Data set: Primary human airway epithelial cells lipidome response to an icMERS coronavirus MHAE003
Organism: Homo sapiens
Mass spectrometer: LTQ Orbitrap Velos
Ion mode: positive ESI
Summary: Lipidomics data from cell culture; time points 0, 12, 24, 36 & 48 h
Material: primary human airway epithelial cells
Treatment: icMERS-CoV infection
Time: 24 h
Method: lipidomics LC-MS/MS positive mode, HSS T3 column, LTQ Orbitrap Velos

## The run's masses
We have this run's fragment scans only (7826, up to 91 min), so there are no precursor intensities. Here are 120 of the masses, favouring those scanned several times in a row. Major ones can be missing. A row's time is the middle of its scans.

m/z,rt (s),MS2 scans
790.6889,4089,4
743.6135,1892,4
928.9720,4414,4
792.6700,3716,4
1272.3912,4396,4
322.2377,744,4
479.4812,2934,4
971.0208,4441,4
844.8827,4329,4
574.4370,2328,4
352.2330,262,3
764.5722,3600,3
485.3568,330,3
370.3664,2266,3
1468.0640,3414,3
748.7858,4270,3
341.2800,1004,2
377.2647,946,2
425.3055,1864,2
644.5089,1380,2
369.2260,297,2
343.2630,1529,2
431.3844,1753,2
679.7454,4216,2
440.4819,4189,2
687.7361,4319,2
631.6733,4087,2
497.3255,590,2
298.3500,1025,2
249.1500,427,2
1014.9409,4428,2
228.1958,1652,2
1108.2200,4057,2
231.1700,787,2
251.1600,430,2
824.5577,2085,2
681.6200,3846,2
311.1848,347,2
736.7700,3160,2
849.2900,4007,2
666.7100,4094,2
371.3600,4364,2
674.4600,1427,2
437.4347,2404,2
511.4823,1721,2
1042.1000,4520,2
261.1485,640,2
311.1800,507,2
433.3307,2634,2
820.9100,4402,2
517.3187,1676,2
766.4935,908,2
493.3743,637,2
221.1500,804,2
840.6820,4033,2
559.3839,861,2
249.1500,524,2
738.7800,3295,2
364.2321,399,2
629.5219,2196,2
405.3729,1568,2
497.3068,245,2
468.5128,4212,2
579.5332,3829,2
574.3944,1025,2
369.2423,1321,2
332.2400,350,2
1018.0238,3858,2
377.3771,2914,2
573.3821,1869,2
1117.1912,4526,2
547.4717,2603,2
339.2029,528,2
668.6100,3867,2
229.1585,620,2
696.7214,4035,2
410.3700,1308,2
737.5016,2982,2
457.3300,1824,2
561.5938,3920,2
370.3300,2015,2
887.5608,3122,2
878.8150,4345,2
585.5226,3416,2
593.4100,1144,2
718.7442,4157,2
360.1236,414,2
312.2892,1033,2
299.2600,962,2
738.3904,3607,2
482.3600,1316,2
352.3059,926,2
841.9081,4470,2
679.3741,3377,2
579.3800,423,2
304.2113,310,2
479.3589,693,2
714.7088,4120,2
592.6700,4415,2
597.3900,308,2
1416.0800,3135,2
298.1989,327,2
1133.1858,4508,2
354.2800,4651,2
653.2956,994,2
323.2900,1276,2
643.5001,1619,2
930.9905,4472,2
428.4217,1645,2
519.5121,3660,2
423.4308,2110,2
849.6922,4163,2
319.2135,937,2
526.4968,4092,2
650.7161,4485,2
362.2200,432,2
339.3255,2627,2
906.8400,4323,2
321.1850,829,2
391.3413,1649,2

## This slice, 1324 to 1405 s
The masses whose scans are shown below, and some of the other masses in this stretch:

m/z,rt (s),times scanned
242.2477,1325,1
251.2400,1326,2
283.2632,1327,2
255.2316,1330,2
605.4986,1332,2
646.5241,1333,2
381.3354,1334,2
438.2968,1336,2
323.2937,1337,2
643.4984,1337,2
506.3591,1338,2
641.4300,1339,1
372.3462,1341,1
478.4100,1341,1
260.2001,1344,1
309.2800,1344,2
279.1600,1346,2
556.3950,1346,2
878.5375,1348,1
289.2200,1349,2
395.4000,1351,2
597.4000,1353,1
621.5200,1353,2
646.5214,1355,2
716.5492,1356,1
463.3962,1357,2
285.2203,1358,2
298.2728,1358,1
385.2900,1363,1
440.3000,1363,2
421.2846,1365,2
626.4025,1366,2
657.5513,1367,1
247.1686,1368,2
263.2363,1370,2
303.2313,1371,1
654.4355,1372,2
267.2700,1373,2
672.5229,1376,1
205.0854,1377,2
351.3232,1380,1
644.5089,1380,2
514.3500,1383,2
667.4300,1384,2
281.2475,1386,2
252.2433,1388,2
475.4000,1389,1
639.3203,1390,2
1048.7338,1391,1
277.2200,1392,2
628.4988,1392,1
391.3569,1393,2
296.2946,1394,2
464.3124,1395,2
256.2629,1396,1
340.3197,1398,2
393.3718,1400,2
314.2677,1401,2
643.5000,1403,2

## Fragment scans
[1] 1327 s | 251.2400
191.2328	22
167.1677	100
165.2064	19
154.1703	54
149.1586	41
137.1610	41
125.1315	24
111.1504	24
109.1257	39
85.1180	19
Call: Formula: undetermined. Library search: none.

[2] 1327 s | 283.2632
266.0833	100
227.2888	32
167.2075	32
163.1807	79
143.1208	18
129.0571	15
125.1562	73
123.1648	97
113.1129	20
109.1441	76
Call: Tentative composition C18H35O2+. Some main peaks are unassigned, so the spectrum may be mixed.

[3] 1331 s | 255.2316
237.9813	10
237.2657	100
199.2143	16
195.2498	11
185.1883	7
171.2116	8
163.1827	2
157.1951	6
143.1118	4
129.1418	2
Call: Tentative composition C16H31O2+. A better scan would help confirm this. Some main peaks are unassigned, so the spectrum may be mixed.

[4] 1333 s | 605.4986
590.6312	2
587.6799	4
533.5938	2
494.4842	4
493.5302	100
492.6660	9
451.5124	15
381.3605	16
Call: Likely inorganic or metal-containing ion. A better scan would help confirm this. Confidence 0.78.

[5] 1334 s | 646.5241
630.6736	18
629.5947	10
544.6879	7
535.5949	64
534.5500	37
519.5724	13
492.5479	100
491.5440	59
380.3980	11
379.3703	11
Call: Likely inorganic or metal-containing ion. Confidence 0.65.

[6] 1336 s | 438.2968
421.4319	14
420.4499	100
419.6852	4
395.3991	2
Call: The ion is C21H45NO6P+. A better scan would help confirm this. Some main peaks are unassigned, so the spectrum may be mixed.

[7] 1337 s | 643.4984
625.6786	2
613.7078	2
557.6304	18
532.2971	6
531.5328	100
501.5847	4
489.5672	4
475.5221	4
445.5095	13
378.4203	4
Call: Likely inorganic or metal-containing ion. A better scan would help confirm this. Confidence 0.78.

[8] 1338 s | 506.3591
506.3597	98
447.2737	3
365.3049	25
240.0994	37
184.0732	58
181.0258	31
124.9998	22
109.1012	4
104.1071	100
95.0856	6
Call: Ion C26H53NO6P+, likely [M+H]+ of C26H52NO6P; structure open. Confidence 0.98. Likely class: Glycerophospholipids.
Fragment ions: 95.0856 = C7H11+ | 104.1071 = C5H14NO+ | 109.1012 = C8H13+ | 124.9998 = C2H6O4P+ | 181.0258 = C5H10O5P+ | 184.0732 = C5H15NO4P+ | 240.0994 = C8H19NO5P+ | 365.3049 = C23H41O3+ | 506.3597 = precursor

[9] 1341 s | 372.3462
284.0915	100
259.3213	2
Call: Tentative composition C22H46NO3+. Some main peaks are unassigned, so the spectrum may be mixed.

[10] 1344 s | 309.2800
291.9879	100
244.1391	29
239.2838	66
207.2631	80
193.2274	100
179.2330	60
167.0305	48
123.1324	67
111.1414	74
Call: The ion is C20H37O2+. A better scan would help confirm this. Some main peaks are unassigned, so the spectrum may be mixed.

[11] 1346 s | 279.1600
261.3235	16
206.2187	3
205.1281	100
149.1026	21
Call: The ion is C16H23O4+. A better scan would help confirm this. Some main peaks are unassigned, so the spectrum may be mixed.

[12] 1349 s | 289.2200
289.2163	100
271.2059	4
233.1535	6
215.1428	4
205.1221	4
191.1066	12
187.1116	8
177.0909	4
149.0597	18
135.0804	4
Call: Formula: undetermined. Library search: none.

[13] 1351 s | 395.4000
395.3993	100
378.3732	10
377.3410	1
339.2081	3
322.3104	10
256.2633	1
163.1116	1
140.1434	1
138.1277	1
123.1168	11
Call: Tentatively N-(2,2,6,6-tetramethylpiperidin-4-yl)hexadecanamide, CCCCCCCCCCCCCCCC(=O)NC1CC(C)(C)NC(C)(C)C1 or a related isomer (C25H50N2O, [M+H]+). Confidence 0.65. Likely class: Fatty Acyls.
Fragment ions: 123.1168 = C9H15+ | 138.1277 = C9H16N+ | 140.1434 = C9H18N+ | 163.1116 = C11H15O+ | 256.2633 = C16H34NO+ | 322.3104 = C21H40NO+ loss of C4H11N | 378.3732 = C25H48NO+ loss of NH3 | 395.3993 = precursor

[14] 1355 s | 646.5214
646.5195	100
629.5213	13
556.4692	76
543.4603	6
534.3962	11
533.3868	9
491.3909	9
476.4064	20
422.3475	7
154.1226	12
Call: Likely inorganic or metal-containing ion. A better scan would help confirm this. Confidence 0.74.

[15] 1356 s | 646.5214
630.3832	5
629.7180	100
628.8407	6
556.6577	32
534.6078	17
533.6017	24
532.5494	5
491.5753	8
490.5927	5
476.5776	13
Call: Likely inorganic or metal-containing ion. Confidence 0.65.

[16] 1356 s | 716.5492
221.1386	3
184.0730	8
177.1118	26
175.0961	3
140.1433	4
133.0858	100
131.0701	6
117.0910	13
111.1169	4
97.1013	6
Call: Tentatively CCCCCCCCCCCCCCOCCOCCOCCOCCOCCOCCOCCOCCOCCOCCOCCO or a related isomer (C36H74O12, [M+NH4]+). Confidence 0.52. Likely class: Organooxygen compounds.
Fragment ions: 97.1013 = C7H13+ | 111.1169 = C8H15+ | 117.0910 = C6H13O2+ | 131.0701 = C6H11O3+ | 133.0858 = C6H13O3+ | 177.1118 = C8H17O4+

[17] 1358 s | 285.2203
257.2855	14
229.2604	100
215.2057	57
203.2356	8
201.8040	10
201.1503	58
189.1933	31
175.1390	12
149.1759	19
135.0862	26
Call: The ion is C20H29O+. A better scan would help confirm this. Some main peaks are unassigned, so the spectrum may be mixed.

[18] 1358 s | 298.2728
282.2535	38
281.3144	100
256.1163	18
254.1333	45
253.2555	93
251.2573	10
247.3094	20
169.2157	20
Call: The ion is C18H36NO2+. Some main peaks are unassigned, so the spectrum may be mixed.

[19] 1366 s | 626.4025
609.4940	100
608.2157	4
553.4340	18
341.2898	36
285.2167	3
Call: The ion is C37H56NO7+. A better scan would help confirm this. Some main peaks are unassigned, so the spectrum may be mixed.

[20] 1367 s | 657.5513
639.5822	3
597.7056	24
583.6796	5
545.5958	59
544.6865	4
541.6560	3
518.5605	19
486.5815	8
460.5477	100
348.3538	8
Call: Likely inorganic or metal-containing ion. A better scan would help confirm this. Confidence 0.75.

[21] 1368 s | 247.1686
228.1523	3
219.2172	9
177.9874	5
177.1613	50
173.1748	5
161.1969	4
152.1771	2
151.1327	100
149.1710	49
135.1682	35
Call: The ion is C16H23O2+. A better scan would help confirm this. Some main peaks are unassigned, so the spectrum may be mixed.

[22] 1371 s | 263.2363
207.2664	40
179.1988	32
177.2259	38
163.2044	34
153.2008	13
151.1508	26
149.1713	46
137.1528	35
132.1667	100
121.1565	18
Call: The ion is C18H31O+. A better scan would help confirm this. Some main peaks are unassigned, so the spectrum may be mixed.

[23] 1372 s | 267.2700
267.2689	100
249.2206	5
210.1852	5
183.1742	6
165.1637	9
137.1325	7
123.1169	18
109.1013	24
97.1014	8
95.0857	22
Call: Ion C18H35O+, likely [M+H]+ of C18H34O; structure open. Confidence 0.73.
Fragment ions: 95.0857 = C7H11+ | 97.1014 = C7H13+ | 109.1013 = C8H13+ | 123.1169 = C9H15+ | 137.1325 = C10H17+ | 165.1637 = C12H21+ | 183.1742 = C12H23O+ loss of C6H12 | 267.2689 = precursor

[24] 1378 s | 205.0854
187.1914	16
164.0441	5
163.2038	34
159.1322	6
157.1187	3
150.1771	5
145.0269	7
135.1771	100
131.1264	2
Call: The ion is C12H13O3+. A better scan would help confirm this. Some main peaks are unassigned, so the spectrum may be mixed.

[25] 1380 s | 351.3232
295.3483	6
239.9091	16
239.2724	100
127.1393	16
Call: Ion C19H39N6+, likely [M+H]+ of C19H38N6; structure open. A better scan would help confirm this. Confidence 0.72.
Ranked candidates for C19H38N6 [M+H]+: 0.13 CC(C)(C)CC(C)(C)Nc1nc(N)nc(NC(C)(C)CC(C)(C)C)n1 (in silico) | 0.87 something else

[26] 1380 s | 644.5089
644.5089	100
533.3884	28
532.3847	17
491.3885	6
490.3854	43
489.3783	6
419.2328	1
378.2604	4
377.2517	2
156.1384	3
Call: Likely inorganic or metal-containing ion. A better scan would help confirm this. Confidence 0.75.

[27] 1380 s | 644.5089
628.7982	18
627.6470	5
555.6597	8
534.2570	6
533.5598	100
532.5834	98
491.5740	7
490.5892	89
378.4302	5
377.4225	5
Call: Likely inorganic or metal-containing ion. Confidence 0.65.

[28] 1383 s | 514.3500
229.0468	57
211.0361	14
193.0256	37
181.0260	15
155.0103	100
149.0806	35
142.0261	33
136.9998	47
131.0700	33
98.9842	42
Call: Tentative composition C24H53NO8P+. Confidence 0.77.
Fragment ions: 98.9842 = H4O4P+ | 131.0700 = C6H11O3+ | 136.9998 = C3H6O4P+ | 149.0806 = C6H13O4+ | 155.0103 = C3H8O5P+ | 181.0260 = C5H10O5P+ | 193.0256 = C6H10O5P+ | 211.0361 = C6H12O6P+ | 229.0468 = C6H14O7P+

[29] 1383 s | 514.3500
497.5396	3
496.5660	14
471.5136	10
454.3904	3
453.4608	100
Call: Tentative composition C24H53NO8P+. A better scan would help confirm this. Some main peaks are unassigned, so the spectrum may be mixed.

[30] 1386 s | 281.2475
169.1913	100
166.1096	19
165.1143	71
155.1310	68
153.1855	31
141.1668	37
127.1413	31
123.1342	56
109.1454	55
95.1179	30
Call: The ion is C18H33O2+. A better scan would help confirm this. Some main peaks are unassigned, so the spectrum may be mixed.

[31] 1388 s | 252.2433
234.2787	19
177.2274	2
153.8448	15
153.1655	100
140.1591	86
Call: The ion is C15H30N3+. A better scan would help confirm this. Some main peaks are unassigned, so the spectrum may be mixed.

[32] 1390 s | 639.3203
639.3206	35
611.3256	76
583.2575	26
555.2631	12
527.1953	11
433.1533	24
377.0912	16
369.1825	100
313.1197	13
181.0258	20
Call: Precursor loses CO to 611.3256, C4H8 to 583.2575. Ranked ion formulas (unconfirmed): C33H53O8P2+, score 0.40. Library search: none.

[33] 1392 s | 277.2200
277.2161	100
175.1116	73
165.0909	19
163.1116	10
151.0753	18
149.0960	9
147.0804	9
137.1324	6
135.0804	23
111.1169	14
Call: Formula: undetermined. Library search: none.

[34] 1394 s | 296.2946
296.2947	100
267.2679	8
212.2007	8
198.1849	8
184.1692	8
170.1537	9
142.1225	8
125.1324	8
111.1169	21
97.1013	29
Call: Ion C19H38NO+, likely [M+H]+ of C19H37NO; structure open. Confidence 0.96.
Fragment ions: 97.1013 = C7H13+ | 111.1169 = C8H15+ | 125.1324 = C9H17+ | 142.1225 = C8H16NO+ | 170.1537 = C10H20NO+ | 184.1692 = C11H22NO+ | 198.1849 = C12H24NO+ loss of C7H14 | 212.2007 = C13H26NO+ loss of C6H12 | 267.2679 = C18H35O+ loss of CH3N | 296.2947 = precursor

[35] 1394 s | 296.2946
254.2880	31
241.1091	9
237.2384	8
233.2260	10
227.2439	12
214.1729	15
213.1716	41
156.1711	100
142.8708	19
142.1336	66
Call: The ion is C19H38NO+. A better scan would help confirm this. Some main peaks are unassigned, so the spectrum may be mixed.

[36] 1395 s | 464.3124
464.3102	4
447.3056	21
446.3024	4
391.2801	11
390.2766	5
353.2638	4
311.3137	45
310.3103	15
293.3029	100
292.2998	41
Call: The ion is C23H47NO6P+.

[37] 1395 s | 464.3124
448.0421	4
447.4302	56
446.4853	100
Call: The ion is C23H47NO6P+. A better scan would help confirm this. Some main peaks are unassigned, so the spectrum may be mixed.

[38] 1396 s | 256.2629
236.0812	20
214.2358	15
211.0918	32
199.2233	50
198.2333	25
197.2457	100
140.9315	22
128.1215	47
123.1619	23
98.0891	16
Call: The ion is C16H34NO+. A better scan would help confirm this. Some main peaks are unassigned, so the spectrum may be mixed.

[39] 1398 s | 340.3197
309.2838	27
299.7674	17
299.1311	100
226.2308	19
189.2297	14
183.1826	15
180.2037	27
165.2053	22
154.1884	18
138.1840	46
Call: The ion is C21H42NO2+. A better scan would help confirm this. Some main peaks are unassigned, so the spectrum may be mixed.

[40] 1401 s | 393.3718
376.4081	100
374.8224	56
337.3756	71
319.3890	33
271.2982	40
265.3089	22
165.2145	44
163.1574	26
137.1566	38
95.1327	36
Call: Tentative composition C26H49O2+. A better scan would help confirm this. Some main peaks are unassigned, so the spectrum may be mixed.

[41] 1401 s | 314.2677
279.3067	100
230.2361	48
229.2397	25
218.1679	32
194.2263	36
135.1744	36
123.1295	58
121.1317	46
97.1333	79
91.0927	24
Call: The ion is C18H36NO3+. A better scan would help confirm this. Some main peaks are unassigned, so the spectrum may be mixed.

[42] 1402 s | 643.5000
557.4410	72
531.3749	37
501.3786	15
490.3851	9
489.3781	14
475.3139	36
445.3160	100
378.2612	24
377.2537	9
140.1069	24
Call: Likely inorganic or metal-containing ion. A better scan would help confirm this. Confidence 0.78.

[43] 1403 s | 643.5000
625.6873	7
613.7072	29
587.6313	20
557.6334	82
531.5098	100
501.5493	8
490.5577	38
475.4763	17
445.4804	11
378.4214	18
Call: Likely inorganic or metal-containing ion. Confidence 0.65.

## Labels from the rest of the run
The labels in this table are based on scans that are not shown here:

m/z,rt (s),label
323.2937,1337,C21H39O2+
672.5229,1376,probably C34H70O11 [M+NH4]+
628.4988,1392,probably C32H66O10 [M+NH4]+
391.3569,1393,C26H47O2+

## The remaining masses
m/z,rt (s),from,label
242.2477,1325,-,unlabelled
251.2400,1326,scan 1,unlabelled
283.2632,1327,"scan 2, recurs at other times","tentatively C18H35O2+ (the spectrum may be mixed) (perhaps background, or a peak's tail)"
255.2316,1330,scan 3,tentatively C16H31O2+ (the spectrum may be mixed)
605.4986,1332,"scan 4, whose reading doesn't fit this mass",unlabelled
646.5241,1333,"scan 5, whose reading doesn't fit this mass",unlabelled
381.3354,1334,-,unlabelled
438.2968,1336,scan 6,probably C21H45NO6P+ (the spectrum may be mixed)
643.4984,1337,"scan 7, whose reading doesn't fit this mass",unlabelled
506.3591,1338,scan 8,probably C26H52NO6P [M+H]+
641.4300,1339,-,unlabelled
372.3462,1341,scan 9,tentatively C22H46NO3+ (the spectrum may be mixed)
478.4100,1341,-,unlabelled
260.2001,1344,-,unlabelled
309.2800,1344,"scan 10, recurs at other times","probably C20H37O2+ (the spectrum may be mixed) (perhaps background, or a peak's tail)"
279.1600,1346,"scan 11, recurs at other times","probably C16H23O4+ (the spectrum may be mixed) (perhaps background, or a peak's tail)"
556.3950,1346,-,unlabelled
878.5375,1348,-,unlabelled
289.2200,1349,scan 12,unlabelled
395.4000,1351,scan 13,"tentatively N-(2,2,6,6-tetramethylpiperidin-4-yl)hexadecanamide or an isomer, C25H50N2O [M+H]+, usually a lab contaminant"
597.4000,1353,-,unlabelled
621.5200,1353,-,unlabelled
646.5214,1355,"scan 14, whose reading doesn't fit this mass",unlabelled
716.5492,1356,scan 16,"tentatively CCCCCCCCCCCCCCOCCOCCOCCOCCOCCOCCOCCOCCOCCOCCOCCO or an isomer, C36H74O12 [M+NH4]+, usually a lab contaminant"
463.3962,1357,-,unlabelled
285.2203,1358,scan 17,probably C20H29O+ (the spectrum may be mixed)
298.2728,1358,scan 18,probably C18H36NO2+ (the spectrum may be mixed)
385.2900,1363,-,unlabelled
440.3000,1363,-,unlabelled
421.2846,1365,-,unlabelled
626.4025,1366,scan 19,probably C37H56NO7+ (the spectrum may be mixed)
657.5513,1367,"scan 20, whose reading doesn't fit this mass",unlabelled
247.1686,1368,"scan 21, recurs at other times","probably C16H23O2+ (the spectrum may be mixed) (perhaps background, or a peak's tail)"
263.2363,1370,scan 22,probably C18H31O+ (the spectrum may be mixed)
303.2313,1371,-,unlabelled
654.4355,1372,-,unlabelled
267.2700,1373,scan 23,probably C18H34O [M+H]+
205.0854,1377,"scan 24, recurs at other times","probably C12H13O3+ (the spectrum may be mixed) (perhaps background, or a peak's tail)"
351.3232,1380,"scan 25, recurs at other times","probably C19H38N6 [M+H]+ (perhaps background, or a peak's tail)"
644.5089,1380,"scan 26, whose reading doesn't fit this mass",unlabelled
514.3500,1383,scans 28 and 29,tentatively C24H53NO8P+
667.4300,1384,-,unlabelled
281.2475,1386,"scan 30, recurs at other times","probably C18H33O2+ (the spectrum may be mixed) (perhaps background, or a peak's tail)"
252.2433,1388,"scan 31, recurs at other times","probably C15H30N3+ (the spectrum may be mixed) (perhaps background, or a peak's tail)"
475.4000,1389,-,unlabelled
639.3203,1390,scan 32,unlabelled
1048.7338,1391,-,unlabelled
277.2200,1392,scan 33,unlabelled
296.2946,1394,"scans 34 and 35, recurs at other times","probably C19H37NO [M+H]+ (perhaps background, or a peak's tail)"
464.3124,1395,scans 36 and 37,probably C23H47NO6P+
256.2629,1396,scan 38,probably C16H34NO+ (the spectrum may be mixed)
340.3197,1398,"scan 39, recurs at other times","probably C21H42NO2+ (the spectrum may be mixed) (perhaps background, or a peak's tail)"
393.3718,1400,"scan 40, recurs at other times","tentatively C26H49O2+ (the spectrum may be mixed) (perhaps background, or a peak's tail)"
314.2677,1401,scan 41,probably C18H36NO3+ (the spectrum may be mixed)
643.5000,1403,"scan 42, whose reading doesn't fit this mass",unlabelled